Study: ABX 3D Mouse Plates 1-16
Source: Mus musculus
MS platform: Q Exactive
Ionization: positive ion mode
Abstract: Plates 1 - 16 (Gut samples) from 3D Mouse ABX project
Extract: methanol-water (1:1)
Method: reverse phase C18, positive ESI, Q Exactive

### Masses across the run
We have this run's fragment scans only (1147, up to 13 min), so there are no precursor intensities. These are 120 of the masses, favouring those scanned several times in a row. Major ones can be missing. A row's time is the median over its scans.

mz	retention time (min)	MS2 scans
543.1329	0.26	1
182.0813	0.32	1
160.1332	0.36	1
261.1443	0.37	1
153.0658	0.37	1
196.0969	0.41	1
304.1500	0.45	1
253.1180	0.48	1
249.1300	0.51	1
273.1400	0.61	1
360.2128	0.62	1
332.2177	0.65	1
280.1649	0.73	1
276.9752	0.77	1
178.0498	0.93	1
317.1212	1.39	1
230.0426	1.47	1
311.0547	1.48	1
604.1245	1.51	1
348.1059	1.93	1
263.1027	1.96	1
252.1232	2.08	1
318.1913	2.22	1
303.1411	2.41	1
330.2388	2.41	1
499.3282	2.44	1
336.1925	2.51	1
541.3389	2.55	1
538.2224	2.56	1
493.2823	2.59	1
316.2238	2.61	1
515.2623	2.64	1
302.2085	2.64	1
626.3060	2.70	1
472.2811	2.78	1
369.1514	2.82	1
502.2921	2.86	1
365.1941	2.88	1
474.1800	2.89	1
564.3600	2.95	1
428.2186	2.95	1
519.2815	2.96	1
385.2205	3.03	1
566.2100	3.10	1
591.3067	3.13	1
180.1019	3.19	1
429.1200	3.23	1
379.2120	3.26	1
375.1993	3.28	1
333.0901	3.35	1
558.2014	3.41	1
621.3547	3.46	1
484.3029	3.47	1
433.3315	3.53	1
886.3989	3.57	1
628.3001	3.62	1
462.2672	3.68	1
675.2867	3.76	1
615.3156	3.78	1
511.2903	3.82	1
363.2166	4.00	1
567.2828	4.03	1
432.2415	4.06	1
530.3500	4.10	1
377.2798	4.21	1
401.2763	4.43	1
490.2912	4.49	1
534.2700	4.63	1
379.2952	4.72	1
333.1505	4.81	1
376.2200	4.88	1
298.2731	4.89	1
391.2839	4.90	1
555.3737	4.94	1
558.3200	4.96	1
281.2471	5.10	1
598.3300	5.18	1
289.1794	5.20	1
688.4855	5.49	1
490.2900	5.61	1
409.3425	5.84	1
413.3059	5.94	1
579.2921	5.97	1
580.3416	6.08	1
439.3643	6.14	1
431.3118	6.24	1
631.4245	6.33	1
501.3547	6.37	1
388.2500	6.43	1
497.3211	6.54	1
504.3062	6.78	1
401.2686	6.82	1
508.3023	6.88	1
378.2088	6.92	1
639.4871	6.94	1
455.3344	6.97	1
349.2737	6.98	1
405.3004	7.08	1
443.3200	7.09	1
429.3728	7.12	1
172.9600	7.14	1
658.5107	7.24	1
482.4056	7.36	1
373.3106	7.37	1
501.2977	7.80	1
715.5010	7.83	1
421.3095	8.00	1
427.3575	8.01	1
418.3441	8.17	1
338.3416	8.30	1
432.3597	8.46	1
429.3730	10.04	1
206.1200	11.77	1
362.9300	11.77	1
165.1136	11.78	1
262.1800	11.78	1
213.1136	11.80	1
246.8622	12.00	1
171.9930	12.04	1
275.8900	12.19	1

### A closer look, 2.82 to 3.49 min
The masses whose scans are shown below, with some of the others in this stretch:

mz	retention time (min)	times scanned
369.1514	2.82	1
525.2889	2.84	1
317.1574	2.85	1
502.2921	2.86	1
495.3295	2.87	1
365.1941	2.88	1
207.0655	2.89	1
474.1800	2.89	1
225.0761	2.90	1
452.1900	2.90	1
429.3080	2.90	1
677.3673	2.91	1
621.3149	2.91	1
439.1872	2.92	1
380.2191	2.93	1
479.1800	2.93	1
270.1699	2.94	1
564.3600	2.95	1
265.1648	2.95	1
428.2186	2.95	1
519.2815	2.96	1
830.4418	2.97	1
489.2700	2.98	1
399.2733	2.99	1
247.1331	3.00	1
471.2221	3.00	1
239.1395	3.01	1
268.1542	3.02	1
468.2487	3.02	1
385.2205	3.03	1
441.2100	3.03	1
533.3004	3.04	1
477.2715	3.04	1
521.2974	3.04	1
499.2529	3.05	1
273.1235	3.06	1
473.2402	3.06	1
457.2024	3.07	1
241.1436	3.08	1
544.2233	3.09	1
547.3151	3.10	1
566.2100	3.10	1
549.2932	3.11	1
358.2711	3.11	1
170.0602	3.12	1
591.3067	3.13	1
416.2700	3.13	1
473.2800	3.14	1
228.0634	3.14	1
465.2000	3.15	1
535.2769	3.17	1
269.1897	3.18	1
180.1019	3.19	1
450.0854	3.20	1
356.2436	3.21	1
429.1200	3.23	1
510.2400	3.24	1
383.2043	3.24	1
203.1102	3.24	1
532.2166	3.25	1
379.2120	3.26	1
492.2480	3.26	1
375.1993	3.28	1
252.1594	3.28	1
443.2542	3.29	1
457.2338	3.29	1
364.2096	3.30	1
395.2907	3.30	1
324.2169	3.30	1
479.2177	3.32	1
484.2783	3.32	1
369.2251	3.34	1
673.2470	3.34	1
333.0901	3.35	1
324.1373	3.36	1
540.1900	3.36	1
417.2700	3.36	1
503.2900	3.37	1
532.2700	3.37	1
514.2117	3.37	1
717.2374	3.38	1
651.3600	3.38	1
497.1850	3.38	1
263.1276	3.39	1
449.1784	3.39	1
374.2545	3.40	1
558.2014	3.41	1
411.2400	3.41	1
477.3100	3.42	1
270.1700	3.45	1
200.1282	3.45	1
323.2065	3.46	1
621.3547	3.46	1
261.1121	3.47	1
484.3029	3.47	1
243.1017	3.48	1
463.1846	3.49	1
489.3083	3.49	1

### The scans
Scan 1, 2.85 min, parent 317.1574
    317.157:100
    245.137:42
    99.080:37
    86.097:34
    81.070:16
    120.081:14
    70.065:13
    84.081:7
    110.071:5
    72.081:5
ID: Fragments with one fitting formula: 120.081 C8H10N+, 110.071 C5H8N3+, 99.080 C6H11O+, 86.097 C5H12N+, 84.081 C5H10N+, 81.070 C6H9+, 72.081 C4H10N+, 70.065 C4H8N+. Often a marker: 120.081 (phenylalanine immonium), 86.097 (leucine or isoleucine immonium), 84.081 (lysine or pipecolate immonium); isomers are possible.

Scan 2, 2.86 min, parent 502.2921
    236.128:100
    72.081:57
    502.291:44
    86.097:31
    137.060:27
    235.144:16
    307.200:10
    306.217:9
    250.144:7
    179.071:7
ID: C27H40N3O6+; most likely C27H39N3O6 as [M+H]+. No structure assigned. Confidence 0.97.
Structure candidates for C27H39N3O6 [M+H]+, most likely first: COc1cc(CCC(=O)NCCCCNCCCNC(=O)CCc2ccc(O)c(OC)c2)ccc1O (in silico), p=7%; COc1cc(CCC(=O)NCCCN(CCCCN)C(=O)CCc2ccc(O)c(OC)c2)ccc1O (in silico), p=3%; not listed, p=90%
Assigned peaks: m/z 502.291 C27H40N3O6+ precursor; m/z 306.217 C17H28N3O2+ (loss of C10H12O4); m/z 250.144 C14H20NO3+; m/z 236.128 C13H18NO3+; m/z 235.144 C13H19N2O2+; m/z 179.071 C10H11O3+; m/z 137.060 C8H9O2+; m/z 86.097 C5H12N+; m/z 72.081 C4H10N+

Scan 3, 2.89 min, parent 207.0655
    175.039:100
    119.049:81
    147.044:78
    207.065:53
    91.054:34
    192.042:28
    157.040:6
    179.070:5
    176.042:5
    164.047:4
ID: Composition C11H11O4+; not identified further. Confidence 1.00.
Assigned peaks: m/z 207.065 C11H11O4+ precursor; m/z 192.042 C10H8O4+•; m/z 179.070 C10H11O3+ (loss of CO); m/z 175.039 C10H7O3+ (loss of CH4O); m/z 147.044 C9H7O2+ (loss of C2H4O2); m/z 119.049 C8H7O+ (loss of C3H4O3); m/z 91.054 C7H7+ (loss of C4H4O4)

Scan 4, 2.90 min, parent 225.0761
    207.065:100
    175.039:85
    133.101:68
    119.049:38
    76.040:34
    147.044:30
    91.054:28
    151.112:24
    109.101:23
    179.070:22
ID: Likely Sinapic acid, COc1cc(C=CC(=O)O)cc(OC)c1O (C11H12O5, [M+H]+). Confidence 0.89.
Structure candidates for C11H12O5 [M+H]+, most likely first: Sinapic acid, COc1cc(C=CC(=O)O)cc(OC)c1O, p=89%; not listed, p=11%
Assigned peaks: m/z 207.065 C11H11O4+ (loss of H2O); m/z 179.070 C10H11O3+ (loss of CH2O2); m/z 175.039 C10H7O3+; m/z 147.044 C9H7O2+ coumaroyl acylium; m/z 119.049 C8H7O+ (loss of C3H6O4); m/z 109.101 C8H13+ (loss of C3O5); m/z 91.054 C7H7+ benzyl/tropylium

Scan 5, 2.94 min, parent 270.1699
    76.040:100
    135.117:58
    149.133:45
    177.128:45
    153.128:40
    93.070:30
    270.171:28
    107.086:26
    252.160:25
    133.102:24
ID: C14H24NO4+; most likely C14H23NO4 as [M+H]+. No structure assigned. Confidence 0.71.
Structure candidates for C14H23NO4 [M+H]+, most likely first: CCCCCC1C(=O)CCC1CC(=O)NCC(=O)O (in silico), p=12%; not listed, p=88%
Assigned peaks: m/z 270.171 C14H24NO4+ precursor; m/z 252.160 C14H22NO3+ (loss of H2O); m/z 177.128 C12H17O+ (loss of C2H7NO3); m/z 153.128 C10H17O+ (loss of C4H7NO3); m/z 149.133 C11H17+ (loss of C3H7NO4); m/z 135.117 C10H15+ (loss of C4H9NO4); m/z 133.102 C10H13+ (loss of C4H11NO4); m/z 107.086 C8H11+ (loss of C6H13NO4); m/z 93.070 C7H9+ (loss of C7H15NO4); m/z 76.040 C2H6NO2+ (loss of C12H18O2)

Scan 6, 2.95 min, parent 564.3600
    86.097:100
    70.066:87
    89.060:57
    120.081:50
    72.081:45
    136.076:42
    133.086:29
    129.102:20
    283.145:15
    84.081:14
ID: Composition C24H54NO13+; not identified further. Confidence 1.00. Class: Organooxygen compounds.
Assigned peaks: m/z 133.086 C6H13O3+; m/z 89.060 C4H9O2+

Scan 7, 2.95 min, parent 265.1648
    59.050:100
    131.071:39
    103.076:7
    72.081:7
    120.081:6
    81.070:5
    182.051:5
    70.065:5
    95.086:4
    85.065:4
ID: C12H25O6+; most likely C12H24O6 as [M+H]+. No structure assigned. Confidence 0.97.
Structure candidates for C12H24O6 [M+H]+, most likely first: CC(O)COC(C)COC(C)COC(C)C(=O)O (in silico), p=16%; 2-[2-(2-hydroxypropoxy)propoxy]propyl 2-hydroxypropanoate, CC(O)COC(C)COC(C)COC(=O)C(C)O, p=11%; CC(CO)OCC(C)OCC(C)OCC(O)C=O, p=3%; not listed, p=70%
Assigned peaks: m/z 131.071 C6H11O3+ (loss of C6H14O3); m/z 103.076 C5H11O2+ (loss of C7H14O4); m/z 95.086 C7H11+; m/z 81.070 C6H9+; m/z 59.050 C3H7O+

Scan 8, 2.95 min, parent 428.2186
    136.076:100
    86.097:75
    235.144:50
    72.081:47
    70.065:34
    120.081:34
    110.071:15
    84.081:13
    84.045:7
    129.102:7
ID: Tentatively Tyr-Val-Phe, CC(C)C(NC(=O)C(N)Cc1ccc(O)cc1)C(=O)NC(Cc1ccccc1)C(=O)O or a related isomer (C23H29N3O5, [M+H]+). Confidence 0.68.
Assigned peaks: m/z 235.144 C13H19N2O2+ (loss of C10H11NO3); m/z 136.076 C8H10NO+; m/z 129.102 C6H13N2O+; m/z 120.081 C8H10N+; m/z 110.071 C5H8N3+; m/z 86.097 C5H12N+; m/z 84.081 C5H10N+; m/z 84.045 C4H6NO+; m/z 72.081 C4H10N+; m/z 70.065 C4H8N+

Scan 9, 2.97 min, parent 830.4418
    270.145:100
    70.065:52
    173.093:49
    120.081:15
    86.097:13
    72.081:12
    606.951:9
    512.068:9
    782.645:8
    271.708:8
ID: Fragments with one fitting formula: 173.093 C7H13N2O3+, 120.081 C8H10N+, 86.097 C5H12N+, 72.081 C4H10N+, 70.065 C4H8N+. Often a marker: 120.081 (phenylalanine immonium), 70.065 (proline immonium); isomers are possible.

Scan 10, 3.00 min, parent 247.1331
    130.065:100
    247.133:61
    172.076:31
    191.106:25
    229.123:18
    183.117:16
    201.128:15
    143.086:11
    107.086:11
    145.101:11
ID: Composition C15H19O3+; not identified further.

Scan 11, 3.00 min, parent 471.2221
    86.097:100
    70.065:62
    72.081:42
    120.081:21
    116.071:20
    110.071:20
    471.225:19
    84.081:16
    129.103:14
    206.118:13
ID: Fragments with one fitting formula: 129.103 C6H13N2O+, 120.081 C8H10N+, 116.071 C5H10NO2+, 110.071 C5H8N3+, 86.097 C5H12N+, 84.081 C5H10N+, 72.081 C4H10N+, 70.065 C4H8N+. Often a marker: 120.081 (phenylalanine immonium), 110.071 (histidine immonium), 86.097 (leucine or isoleucine immonium); isomers are possible.

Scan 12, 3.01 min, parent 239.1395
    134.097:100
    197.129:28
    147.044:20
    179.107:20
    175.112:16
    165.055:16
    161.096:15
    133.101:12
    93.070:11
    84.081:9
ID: Best ion formula, uncertain: C12H19N2O3+. Confidence 0.59.
Assigned peaks: m/z 197.129 C10H17N2O2+ (loss of C2H2O); m/z 179.107 C11H15O2+ (loss of CH4N2O); m/z 165.055 C9H9O3+ (loss of C3H10N2); m/z 161.096 C11H13O+ (loss of CH6N2O2); m/z 147.044 C9H7O2+; m/z 134.097 C9H12N+ (loss of C3H7NO3); m/z 133.101 C10H13+ (loss of C2H6N2O3); m/z 93.070 C7H9+ (loss of C5H10N2O3); m/z 84.081 C5H10N+ (loss of C7H9NO3)

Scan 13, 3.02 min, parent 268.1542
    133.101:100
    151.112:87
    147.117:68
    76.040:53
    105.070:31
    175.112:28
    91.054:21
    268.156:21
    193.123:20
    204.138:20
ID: C14H22NO4+; most likely C14H21NO4 as [M+H]+. No structure assigned. Confidence 0.90.
Structure candidates for C14H21NO4 [M+H]+, most likely first: CCC=CCC1C(=O)CCC1CC(=O)NCC(=O)O (in silico), p=20%; not listed, p=80%
Assigned peaks: m/z 268.156 C14H22NO4+ precursor; m/z 204.138 C13H18NO+ (loss of CH2O2 + H2O); m/z 193.123 C12H17O2+ (loss of C2H5NO2); m/z 175.112 C12H15O+ (loss of C2H7NO3); m/z 151.112 C10H15O+ (loss of C4H7NO3); m/z 147.117 C11H15+ (loss of C3H7NO4); m/z 133.101 C10H13+ (loss of C4H9NO4); m/z 105.070 C8H9+ (loss of C6H13NO4); m/z 91.054 C7H7+ (loss of C7H15NO4); m/z 76.040 C2H6NO2+ (loss of C12H16O2)

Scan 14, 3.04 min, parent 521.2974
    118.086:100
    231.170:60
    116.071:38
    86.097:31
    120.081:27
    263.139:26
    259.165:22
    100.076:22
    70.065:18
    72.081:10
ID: C26H41N4O7+; most likely C26H40N4O7 as [M+H]+. No structure assigned. Confidence 0.98.
Assigned peaks: m/z 263.139 C14H19N2O3+; m/z 259.165 C12H23N2O4+; m/z 231.170 C11H23N2O3+; m/z 120.081 C8H10N+; m/z 118.086 C5H12NO2+; m/z 116.071 C5H10NO2+; m/z 100.076 C5H10NO+; m/z 86.097 C5H12N+; m/z 72.081 C4H10N+; m/z 70.065 C4H8N+

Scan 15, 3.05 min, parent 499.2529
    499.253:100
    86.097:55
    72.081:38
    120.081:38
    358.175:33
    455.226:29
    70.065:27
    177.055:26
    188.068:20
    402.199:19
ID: C24H36N4NaO6+; most likely C24H36N4O6 as [M+Na]+. No structure assigned. This ion alone may not settle the call. Confidence 0.93.
Assigned peaks: m/z 499.253 C24H36N4NaO6+ precursor; m/z 455.226 C22H32N4NaO5+ (loss of C2H4O); m/z 402.199 C19H29N3NaO5+ (loss of C5H7NO); m/z 188.068 C9H11NNaO2+; m/z 177.055 C10H9O3+; m/z 120.081 C8H10N+; m/z 86.097 C5H12N+; m/z 72.081 C4H10N+; m/z 70.065 C4H8N+

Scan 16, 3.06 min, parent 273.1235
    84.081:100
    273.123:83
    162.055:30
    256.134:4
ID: Composition C15H17N2O3+; not identified further. Confidence 0.97.
Structure candidates for C15H16N2O3 [M+H]+, most likely first: N-(2-oxochromen-6-yl)piperidine-2-carboxamide, O=C(Nc1ccc2oc(=O)ccc2c1)C1CCCCN1, p=10%; not listed, p=90%
Assigned peaks: m/z 273.123 C15H17N2O3+ precursor; m/z 162.055 C9H8NO2+ (loss of C6H9NO); m/z 84.081 C5H10N+ (loss of C10H7NO3)

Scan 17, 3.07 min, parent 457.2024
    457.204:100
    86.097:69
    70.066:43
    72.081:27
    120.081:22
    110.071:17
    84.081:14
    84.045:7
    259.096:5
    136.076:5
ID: Fragments with one fitting formula: 136.076 C8H10NO+, 120.081 C8H10N+, 110.071 C5H8N3+, 86.097 C5H12N+, 84.081 C5H10N+, 84.045 C4H6NO+, 72.081 C4H10N+, 70.066 C4H8N+. Often a marker: 120.081 (phenylalanine immonium), 110.071 (histidine immonium), 86.097 (leucine or isoleucine immonium); isomers are possible.

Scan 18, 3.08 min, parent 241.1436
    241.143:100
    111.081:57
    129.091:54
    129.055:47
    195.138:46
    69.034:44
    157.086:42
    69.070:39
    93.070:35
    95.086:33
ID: C13H21O4+; most likely C13H20O4 as [M+H]+. No structure assigned. Confidence 0.90.
Assigned peaks: m/z 241.143 C13H21O4+ precursor; m/z 195.138 C12H19O2+ (loss of CH2O2); m/z 157.086 C8H13O3+ (loss of C5H8O); m/z 129.091 C7H13O2+ (loss of C6H8O2); m/z 129.055 C6H9O3+ (loss of C7H12O); m/z 111.081 C7H11O+ (loss of C6H10O3); m/z 95.086 C7H11+ (loss of C6H10O4); m/z 93.070 C7H9+ (loss of C6H12O4); m/z 69.070 C5H9+ (loss of C8H12O4); m/z 69.034 C4H5O+ (loss of C9H16O3)

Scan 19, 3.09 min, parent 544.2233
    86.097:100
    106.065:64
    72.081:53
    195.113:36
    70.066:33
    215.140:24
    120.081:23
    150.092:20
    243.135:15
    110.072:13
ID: Ranked ion formulas (unconfirmed): C34H30N3O4+, score 0.16. Fragments with one fitting formula: 150.092 C9H12NO+, 120.081 C8H10N+, 110.072 C5H8N3+, 106.065 C7H8N+, 86.097 C5H12N+, 72.081 C4H10N+, 70.066 C4H8N+. Often a marker: 120.081 (phenylalanine immonium), 86.097 (leucine or isoleucine immonium), 70.066 (proline immonium); isomers are possible.

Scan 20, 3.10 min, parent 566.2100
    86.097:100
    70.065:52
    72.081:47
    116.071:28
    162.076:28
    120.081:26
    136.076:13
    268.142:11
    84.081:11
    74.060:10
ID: Fragments with one fitting formula: 120.081 C8H10N+, 116.071 C5H10NO2+, 86.097 C5H12N+, 84.081 C5H10N+, 74.060 C3H8NO+, 72.081 C4H10N+, 70.065 C4H8N+. Often a marker: 120.081 (phenylalanine immonium), 86.097 (leucine or isoleucine immonium), 70.065 (proline immonium); isomers are possible.

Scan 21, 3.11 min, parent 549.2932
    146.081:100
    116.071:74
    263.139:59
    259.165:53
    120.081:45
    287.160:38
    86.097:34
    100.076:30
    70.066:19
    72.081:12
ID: C27H41N4O8+; most likely C27H40N4O8 as [M+H]+. No structure assigned. Confidence 0.97.
Assigned peaks: m/z 287.160 C13H23N2O5+; m/z 263.139 C14H19N2O3+; m/z 259.165 C12H23N2O4+; m/z 146.081 C6H12NO3+; m/z 120.081 C8H10N+; m/z 116.071 C5H10NO2+; m/z 100.076 C5H10NO+; m/z 86.097 C5H12N+; m/z 72.081 C4H10N+; m/z 70.066 C4H8N+

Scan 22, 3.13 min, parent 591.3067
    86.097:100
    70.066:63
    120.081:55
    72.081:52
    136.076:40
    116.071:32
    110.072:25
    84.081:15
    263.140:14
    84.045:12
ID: Ranked ion formulas (unconfirmed): C34H43N2O7+, score 0.15. Fragments with one fitting formula: 136.076 C8H10NO+, 120.081 C8H10N+, 116.071 C5H10NO2+, 110.072 C5H8N3+, 86.097 C5H12N+, 84.081 C5H10N+, 84.045 C4H6NO+, 72.081 C4H10N+, 70.066 C4H8N+. Often a marker: 136.076 (tyrosine immonium), 120.081 (phenylalanine immonium), 110.072 (histidine immonium); isomers are possible.

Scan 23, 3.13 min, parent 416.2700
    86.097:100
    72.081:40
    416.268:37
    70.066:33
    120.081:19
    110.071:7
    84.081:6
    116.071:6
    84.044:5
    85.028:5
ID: Fragments with one fitting formula: 120.081 C8H10N+, 116.071 C5H10NO2+, 110.071 C5H8N3+, 86.097 C5H12N+, 84.081 C5H10N+, 72.081 C4H10N+, 70.066 C4H8N+. Often a marker: 120.081 (phenylalanine immonium), 86.097 (leucine or isoleucine immonium), 70.066 (proline immonium); isomers are possible.

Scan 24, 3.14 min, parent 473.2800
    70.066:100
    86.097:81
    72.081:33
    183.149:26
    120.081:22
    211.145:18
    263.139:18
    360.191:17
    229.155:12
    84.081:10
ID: Ranked ion formulas (unconfirmed): C30H37N2O3+, score 0.40; C22H41N4O5S+, score 0.09. Fragments with one fitting formula: 120.081 C8H10N+, 86.097 C5H12N+, 84.081 C5H10N+, 72.081 C4H10N+, 70.066 C4H8N+. Often a marker: 120.081 (phenylalanine immonium), 86.097 (leucine or isoleucine immonium), 70.066 (proline immonium); isomers are possible.

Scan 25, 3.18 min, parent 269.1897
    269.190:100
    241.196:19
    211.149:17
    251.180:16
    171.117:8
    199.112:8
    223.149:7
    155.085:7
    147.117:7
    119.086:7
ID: Composition C19H25O+; not identified further. Confidence 1.00.
Assigned peaks: m/z 269.190 C19H25O+ precursor; m/z 251.180 C19H23+ (loss of H2O); m/z 241.196 C18H25+ (loss of CO); m/z 223.149 C17H19+ (loss of C2H6O); m/z 211.149 C16H19+ (loss of C3H6O); m/z 199.112 C14H15O+ (loss of C5H10); m/z 171.117 C13H15+ (loss of C6H10O); m/z 155.085 C12H11+ (loss of C7H14O); m/z 147.117 C11H15+ (loss of C8H10O); m/z 119.086 C9H11+ (loss of C10H14O)

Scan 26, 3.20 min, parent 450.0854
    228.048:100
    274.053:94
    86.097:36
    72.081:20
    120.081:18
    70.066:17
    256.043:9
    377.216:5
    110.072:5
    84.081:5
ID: Ranked ion formulas (unconfirmed): C20H20NO9S+, score 0.65. Assuming C20H20NO9S+: fragment formulas: 274.053 C14H12NO3S+, 256.043 C14H10NO2S+, 228.048 C13H10NOS+. Neutral losses: C6H8O6 to 274.053.

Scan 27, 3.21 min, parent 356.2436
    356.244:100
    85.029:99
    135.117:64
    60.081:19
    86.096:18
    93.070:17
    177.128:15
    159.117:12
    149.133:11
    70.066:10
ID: [M+H]+ of CAR 12:2;O, C19H33NO5 (rule-based lipid annotation).
Assigned peaks: m/z 356.244 C19H34NO5+ precursor; m/z 177.128 C12H17O+ (loss of C7H17NO4); m/z 159.117 C12H15+; m/z 149.133 C11H17+; m/z 135.117 C10H15+; m/z 93.070 C7H9+; m/z 86.096 C5H12N+; m/z 85.029 C4H5O2+; m/z 70.066 C4H8N+; m/z 60.081 C3H10N+

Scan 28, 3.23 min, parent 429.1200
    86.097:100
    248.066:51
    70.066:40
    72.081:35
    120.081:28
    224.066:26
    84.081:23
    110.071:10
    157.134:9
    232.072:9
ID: Ranked ion formulas (unconfirmed): C23H17N4O5+, score 0.14. Fragments with one fitting formula: 157.134 C8H17N2O+, 120.081 C8H10N+, 110.071 C5H8N3+, 86.097 C5H12N+, 84.081 C5H10N+, 72.081 C4H10N+, 70.066 C4H8N+. Often a marker: 120.081 (phenylalanine immonium), 86.097 (leucine or isoleucine immonium), 84.081 (lysine or pipecolate immonium); isomers are possible.

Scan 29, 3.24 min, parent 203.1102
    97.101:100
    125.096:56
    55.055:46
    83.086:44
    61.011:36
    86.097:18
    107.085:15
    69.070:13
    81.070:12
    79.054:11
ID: Fragments with one fitting formula: 125.096 C8H13O+, 97.101 C7H13+, 83.086 C6H11+, 81.070 C6H9+, 69.070 C5H9+, 55.055 C4H7+.

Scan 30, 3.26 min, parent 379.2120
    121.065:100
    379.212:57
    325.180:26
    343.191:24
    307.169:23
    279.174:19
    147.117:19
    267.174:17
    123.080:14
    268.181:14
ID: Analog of Hydrocortisone (CC12CCC(=O)C=C1CCC1C2C(O)CC2(C)C1CCC2(O)C(=O)CO); mass difference +15.9949, +O. Formula C21H30O6, [M+H]+. The link is tentative.
Assigned peaks: m/z 379.212 C21H31O6+ precursor; m/z 325.180 C21H25O3+ (loss of 3 H2O); m/z 267.174 C19H23O+; m/z 147.117 C11H15+; m/z 123.080 C8H11O+; m/z 121.065 C8H9O+

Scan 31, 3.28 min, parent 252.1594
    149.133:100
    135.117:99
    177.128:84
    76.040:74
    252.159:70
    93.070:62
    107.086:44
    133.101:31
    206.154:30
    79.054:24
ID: Composition C14H22NO3+; not identified further. Confidence 0.99. Class: Carboxylic acids and derivatives.
Assigned peaks: m/z 252.159 C14H22NO3+ precursor; m/z 206.154 C13H20NO+ (loss of CH2O2); m/z 177.128 C12H17O+ (loss of C2H5NO2); m/z 149.133 C11H17+ (loss of C3H5NO3); m/z 135.117 C10H15+ (loss of C4H7NO3); m/z 133.101 C10H13+ (loss of C4H9NO3); m/z 107.086 C8H11+ (loss of C6H11NO3); m/z 93.070 C7H9+ (loss of C7H13NO3); m/z 79.054 C6H7+ (loss of C8H15NO3); m/z 76.040 C2H6NO2+ (loss of C12H16O)

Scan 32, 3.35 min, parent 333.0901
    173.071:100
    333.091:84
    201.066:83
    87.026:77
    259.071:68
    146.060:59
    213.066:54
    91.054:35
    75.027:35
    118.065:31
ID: Best ion formula, uncertain: C16H17N2O4S+. Confidence 0.69.
Assigned peaks: m/z 333.091 C16H17N2O4S+ precursor; m/z 259.071 C13H11N2O4+ (loss of C3H6S); m/z 213.066 C12H9N2O2+ (loss of C4H8O2S); m/z 201.066 C11H9N2O2+ (loss of C5H8O2S); m/z 173.071 C10H9N2O+ (loss of C6H8O3S); m/z 146.060 C9H8NO+ (loss of C7H9NO3S); m/z 118.065 C8H8N+; m/z 91.054 C7H7+; m/z 87.026 C4H7S+; m/z 75.027 C3H7S+

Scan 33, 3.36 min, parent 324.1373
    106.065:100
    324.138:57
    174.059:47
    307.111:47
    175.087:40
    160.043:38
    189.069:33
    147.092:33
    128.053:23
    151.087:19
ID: Composition C15H22N3O3S+; not identified further. Confidence 1.00. Class: Carboxylic acids and derivatives.
Assigned peaks: m/z 324.138 C15H22N3O3S+ precursor; m/z 307.111 C15H19N2O3S+ (loss of NH3); m/z 189.069 C7H13N2O2S+ (loss of C8H9NO); m/z 175.087 C10H11N2O+ (loss of C5H11NO2S); m/z 174.059 C7H12NO2S+ (loss of C8H10N2O); m/z 160.043 C6H10NO2S+ (loss of C9H12N2O); m/z 151.087 C8H11N2O+ (loss of C7H11NO2S); m/z 147.092 C9H11N2+ (loss of C6H11NO3S); m/z 128.053 C6H10NS+ (loss of C9H12N2O3); m/z 106.065 C7H8N+

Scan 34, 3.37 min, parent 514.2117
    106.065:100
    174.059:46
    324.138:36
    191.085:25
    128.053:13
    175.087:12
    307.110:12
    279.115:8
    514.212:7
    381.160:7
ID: C25H32N5O5S+; most likely C25H31N5O5S as [M+H]+. No structure assigned. Confidence 0.91.
Structure candidates for C25H31N5O5S [M+H]+, most likely first: CC1(C)SC(CNC(=O)C(NC(=O)CNC(=O)C(N)c2ccccc2)c2ccccc2)NC1C(=O)O (in silico), p=11%; not listed, p=89%
Assigned peaks: m/z 514.212 C25H32N5O5S+ precursor; m/z 381.160 C17H25N4O4S+ (loss of C8H7NO); m/z 307.110 C15H19N2O3S+; m/z 191.085 C7H15N2O2S+; m/z 175.087 C10H11N2O+; m/z 174.059 C7H12NO2S+; m/z 128.053 C6H10NS+; m/z 106.065 C7H8N+

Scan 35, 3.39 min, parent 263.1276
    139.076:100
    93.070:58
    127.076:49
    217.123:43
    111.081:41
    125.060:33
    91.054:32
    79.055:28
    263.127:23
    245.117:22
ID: Composition C15H19O4+; not identified further. Confidence 1.00.
Assigned peaks: m/z 263.127 C15H19O4+ precursor; m/z 245.117 C15H17O3+ (loss of H2O); m/z 217.123 C14H17O2+ (loss of CH2O2); m/z 139.076 C8H11O2+ (loss of C7H8O2); m/z 127.076 C7H11O2+ (loss of C8H8O2); m/z 125.060 C7H9O2+ (loss of C8H10O2); m/z 111.081 C7H11O+ (loss of C8H8O3); m/z 93.070 C7H9+ (loss of C8H10O4); m/z 91.054 C7H7+ (loss of C8H12O4); m/z 79.055 C6H7+ (loss of C9H12O4)

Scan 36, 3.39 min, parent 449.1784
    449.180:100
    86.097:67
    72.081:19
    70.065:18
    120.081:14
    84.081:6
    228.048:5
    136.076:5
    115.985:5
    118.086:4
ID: Fragments with one fitting formula: 136.076 C8H10NO+, 120.081 C8H10N+, 118.086 C5H12NO2+, 86.097 C5H12N+, 84.081 C5H10N+, 72.081 C4H10N+, 70.065 C4H8N+. Often a marker: 120.081 (phenylalanine immonium), 86.097 (leucine or isoleucine immonium), 70.065 (proline immonium); isomers are possible.

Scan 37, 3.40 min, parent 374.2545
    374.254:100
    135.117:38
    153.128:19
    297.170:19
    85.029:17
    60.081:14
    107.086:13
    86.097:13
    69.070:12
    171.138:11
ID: Lipid: CAR 12:1;O2 (C19H35NO6, [M+H]+). Only the carbons, unsaturation and extra oxygens of the chain are known.
Assigned peaks: m/z 374.254 C19H36NO6+ precursor; m/z 297.170 C16H25O5+; m/z 171.138 C10H19O2+; m/z 153.128 C10H17O+; m/z 135.117 C10H15+; m/z 107.086 C8H11+; m/z 86.097 C5H12N+; m/z 85.029 C4H5O2+; m/z 69.070 C5H9+; m/z 60.081 C3H10N+

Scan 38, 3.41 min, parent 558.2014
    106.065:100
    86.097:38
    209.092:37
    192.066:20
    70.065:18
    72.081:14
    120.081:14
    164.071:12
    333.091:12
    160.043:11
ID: C26H32N5O7S+; most likely C26H31N5O7S as [M+H]+. No structure assigned. Confidence 0.83.
Structure candidates for C26H31N5O7S [M+H]+, most likely first: CC1(C)SC(C(NC(=O)C(N)c2ccccc2)C(=O)NC(C(=O)NCC(=O)O)c2ccccc2)NC1C(=O)O (in silico), p=20%; not listed, p=80%
Assigned peaks: m/z 209.092 C10H13N2O3+; m/z 192.066 C10H10NO3+; m/z 164.071 C9H10NO2+; m/z 160.043 C6H10NO2S+; m/z 120.081 C8H10N+; m/z 106.065 C7H8N+; m/z 86.097 C5H12N+; m/z 72.081 C4H10N+; m/z 70.065 C4H8N+

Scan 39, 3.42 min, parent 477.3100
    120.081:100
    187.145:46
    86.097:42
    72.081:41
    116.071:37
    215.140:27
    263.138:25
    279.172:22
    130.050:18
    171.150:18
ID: C25H41N4O5+; most likely C25H40N4O5 as [M+H]+. No structure assigned. Confidence 0.91. Class: Polypeptides.
Assigned peaks: m/z 279.172 C15H23N2O3+ (loss of C10H18N2O2); m/z 263.138 C14H19N2O3+; m/z 215.140 C10H19N2O3+; m/z 187.145 C9H19N2O2+; m/z 171.150 C9H19N2O+; m/z 130.050 C5H8NO3+; m/z 120.081 C8H10N+; m/z 116.071 C5H10NO2+; m/z 86.097 C5H12N+; m/z 72.081 C4H10N+

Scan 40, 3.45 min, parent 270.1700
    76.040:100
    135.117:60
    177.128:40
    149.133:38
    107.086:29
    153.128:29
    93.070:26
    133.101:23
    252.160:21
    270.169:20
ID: C14H24NO4+; most likely C14H23NO4 as [M+H]+. No structure assigned. Confidence 0.71. Class: Carboxylic acids and derivatives.
Structure candidates for C14H23NO4 [M+H]+, most likely first: CCCCCC1C(=O)CCC1CC(=O)NCC(=O)O (in silico), p=12%; not listed, p=88%
Assigned peaks: m/z 270.169 C14H24NO4+ precursor; m/z 252.160 C14H22NO3+ (loss of H2O); m/z 177.128 C12H17O+ (loss of C2H7NO3); m/z 153.128 C10H17O+ (loss of C4H7NO3); m/z 149.133 C11H17+ (loss of C3H7NO4); m/z 135.117 C10H15+ (loss of C4H9NO4); m/z 133.101 C10H13+ (loss of C4H11NO4); m/z 107.086 C8H11+ (loss of C6H13NO4); m/z 93.070 C7H9+ (loss of C7H15NO4); m/z 76.040 C2H6NO2+ (loss of C12H18O2)

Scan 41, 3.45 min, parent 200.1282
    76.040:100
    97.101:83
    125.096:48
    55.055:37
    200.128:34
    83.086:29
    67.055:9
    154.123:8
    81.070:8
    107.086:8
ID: Composition C10H18NO3+; not identified further. Confidence 1.00.
Assigned peaks: m/z 200.128 C10H18NO3+ precursor; m/z 154.123 C9H16NO+ (loss of CH2O2); m/z 125.096 C8H13O+ (loss of C2H5NO2); m/z 107.086 C8H11+ (loss of C2H7NO3); m/z 97.101 C7H13+ (loss of C3H5NO3); m/z 83.086 C6H11+ (loss of C4H7NO3); m/z 81.070 C6H9+ (loss of C4H9NO3); m/z 76.040 C2H6NO2+ (loss of C8H12O); m/z 67.055 C5H7+ (loss of C5H11NO3); m/z 55.055 C4H7+ (loss of C6H11NO3)

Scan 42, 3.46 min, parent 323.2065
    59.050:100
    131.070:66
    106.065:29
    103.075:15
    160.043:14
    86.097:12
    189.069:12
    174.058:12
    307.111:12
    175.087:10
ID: Fragments with one fitting formula: 131.070 C6H11O3+, 106.065 C7H8N+, 103.075 C5H11O2+, 86.097 C5H12N+, 59.050 C3H7O+.

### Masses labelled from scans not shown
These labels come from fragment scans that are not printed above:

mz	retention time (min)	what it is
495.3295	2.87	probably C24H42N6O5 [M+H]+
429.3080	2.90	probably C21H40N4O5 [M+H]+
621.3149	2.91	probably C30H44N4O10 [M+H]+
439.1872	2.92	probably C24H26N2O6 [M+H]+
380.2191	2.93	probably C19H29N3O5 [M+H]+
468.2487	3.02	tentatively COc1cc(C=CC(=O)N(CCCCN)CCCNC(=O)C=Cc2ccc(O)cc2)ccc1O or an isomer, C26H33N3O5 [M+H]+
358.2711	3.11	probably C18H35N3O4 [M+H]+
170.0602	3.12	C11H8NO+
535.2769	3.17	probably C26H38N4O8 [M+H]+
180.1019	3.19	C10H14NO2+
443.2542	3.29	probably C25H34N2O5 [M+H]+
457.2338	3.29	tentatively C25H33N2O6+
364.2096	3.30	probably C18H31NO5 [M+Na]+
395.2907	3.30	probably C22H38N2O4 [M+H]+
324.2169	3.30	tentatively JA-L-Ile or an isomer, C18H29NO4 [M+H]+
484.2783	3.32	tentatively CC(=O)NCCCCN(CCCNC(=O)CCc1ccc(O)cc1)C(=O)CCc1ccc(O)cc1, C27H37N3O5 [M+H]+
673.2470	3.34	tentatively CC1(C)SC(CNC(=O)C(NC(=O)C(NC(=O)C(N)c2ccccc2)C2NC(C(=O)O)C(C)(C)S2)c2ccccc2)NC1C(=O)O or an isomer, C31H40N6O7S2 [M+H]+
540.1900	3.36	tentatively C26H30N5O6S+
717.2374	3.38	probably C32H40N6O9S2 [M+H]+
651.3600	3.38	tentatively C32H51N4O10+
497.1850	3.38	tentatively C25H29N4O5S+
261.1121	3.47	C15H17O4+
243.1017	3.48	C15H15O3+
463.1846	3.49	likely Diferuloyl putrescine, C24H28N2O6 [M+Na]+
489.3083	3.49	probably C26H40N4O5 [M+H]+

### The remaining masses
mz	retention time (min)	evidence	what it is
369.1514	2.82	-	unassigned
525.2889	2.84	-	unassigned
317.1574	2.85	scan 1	unassigned
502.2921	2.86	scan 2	probably C27H39N3O6 [M+H]+
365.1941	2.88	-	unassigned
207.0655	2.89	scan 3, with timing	probably [M+H-H2O]+ of the molecule that gives 225.0761 (likely Sinapic acid)
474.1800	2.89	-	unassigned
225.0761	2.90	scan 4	likely Sinapic acid, C11H12O5 [M+H]+
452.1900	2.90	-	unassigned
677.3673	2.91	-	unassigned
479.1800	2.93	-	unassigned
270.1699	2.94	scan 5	probably C14H23NO4 [M+H]+
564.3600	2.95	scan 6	C24H54NO13+
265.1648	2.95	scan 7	probably C12H24O6 [M+H]+
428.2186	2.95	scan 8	tentatively Tyr-Val-Phe or an isomer, C23H29N3O5 [M+H]+
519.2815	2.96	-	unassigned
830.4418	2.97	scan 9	unassigned
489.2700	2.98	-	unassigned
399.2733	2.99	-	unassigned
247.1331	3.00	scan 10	probably C15H19O3+
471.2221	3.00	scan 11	unassigned
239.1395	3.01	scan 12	tentatively C12H19N2O3+
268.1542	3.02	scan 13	probably C14H21NO4 [M+H]+
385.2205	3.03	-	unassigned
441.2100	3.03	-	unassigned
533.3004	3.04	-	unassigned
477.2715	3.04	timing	probably [M+H]+ of the molecule that gives 499.2529 (C24H36N4O6)
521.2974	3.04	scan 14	probably C26H40N4O7 [M+H]+
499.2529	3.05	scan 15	probably C24H36N4O6 [M+Na]+
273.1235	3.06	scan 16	C15H17N2O3+
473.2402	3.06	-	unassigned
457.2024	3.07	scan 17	unassigned
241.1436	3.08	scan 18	probably C13H20O4 [M+H]+
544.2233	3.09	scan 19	unassigned
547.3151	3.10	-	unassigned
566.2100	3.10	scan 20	unassigned
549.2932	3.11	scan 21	probably C27H40N4O8 [M+H]+
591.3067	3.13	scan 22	unassigned
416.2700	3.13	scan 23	unassigned
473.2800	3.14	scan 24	unassigned
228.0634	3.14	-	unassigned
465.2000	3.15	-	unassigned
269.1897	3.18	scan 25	C19H25O+
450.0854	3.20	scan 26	unassigned
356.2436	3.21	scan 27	CAR 12:2;O, C19H33NO5 [M+H]+
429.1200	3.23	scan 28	unassigned
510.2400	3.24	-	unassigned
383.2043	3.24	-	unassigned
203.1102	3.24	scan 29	unassigned
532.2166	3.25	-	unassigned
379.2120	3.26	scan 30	probably C21H30O6 [M+H]+
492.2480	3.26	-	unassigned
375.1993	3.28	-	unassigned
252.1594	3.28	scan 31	C14H22NO3+
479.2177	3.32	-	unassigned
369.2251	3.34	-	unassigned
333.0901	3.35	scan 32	tentatively C16H17N2O4S+
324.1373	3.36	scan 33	C15H22N3O3S+
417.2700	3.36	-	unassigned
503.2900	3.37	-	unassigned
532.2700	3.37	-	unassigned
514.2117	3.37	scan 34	probably C25H31N5O5S [M+H]+
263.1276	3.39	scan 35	C15H19O4+
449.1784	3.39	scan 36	unassigned
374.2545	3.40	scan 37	CAR 12:1;O2, C19H35NO6 [M+H]+
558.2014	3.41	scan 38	probably C26H31N5O7S [M+H]+
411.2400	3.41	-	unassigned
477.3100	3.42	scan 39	probably C25H40N4O5 [M+H]+
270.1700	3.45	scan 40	probably C14H23NO4 [M+H]+
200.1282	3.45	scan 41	C10H18NO3+
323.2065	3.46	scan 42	unassigned
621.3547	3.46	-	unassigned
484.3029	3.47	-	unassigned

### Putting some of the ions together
- At 2.90 min, 2 masses probably come from one molecule, likely Sinapic acid (C11H12O5): 225.0761 [M+H]+ and 207.0655 [M+H-H2O]+.
- At 3.05 min, 2 masses probably come from one molecule, C24H36N4O6: 499.2529 [M+Na]+ and 477.2715 [M+H]+.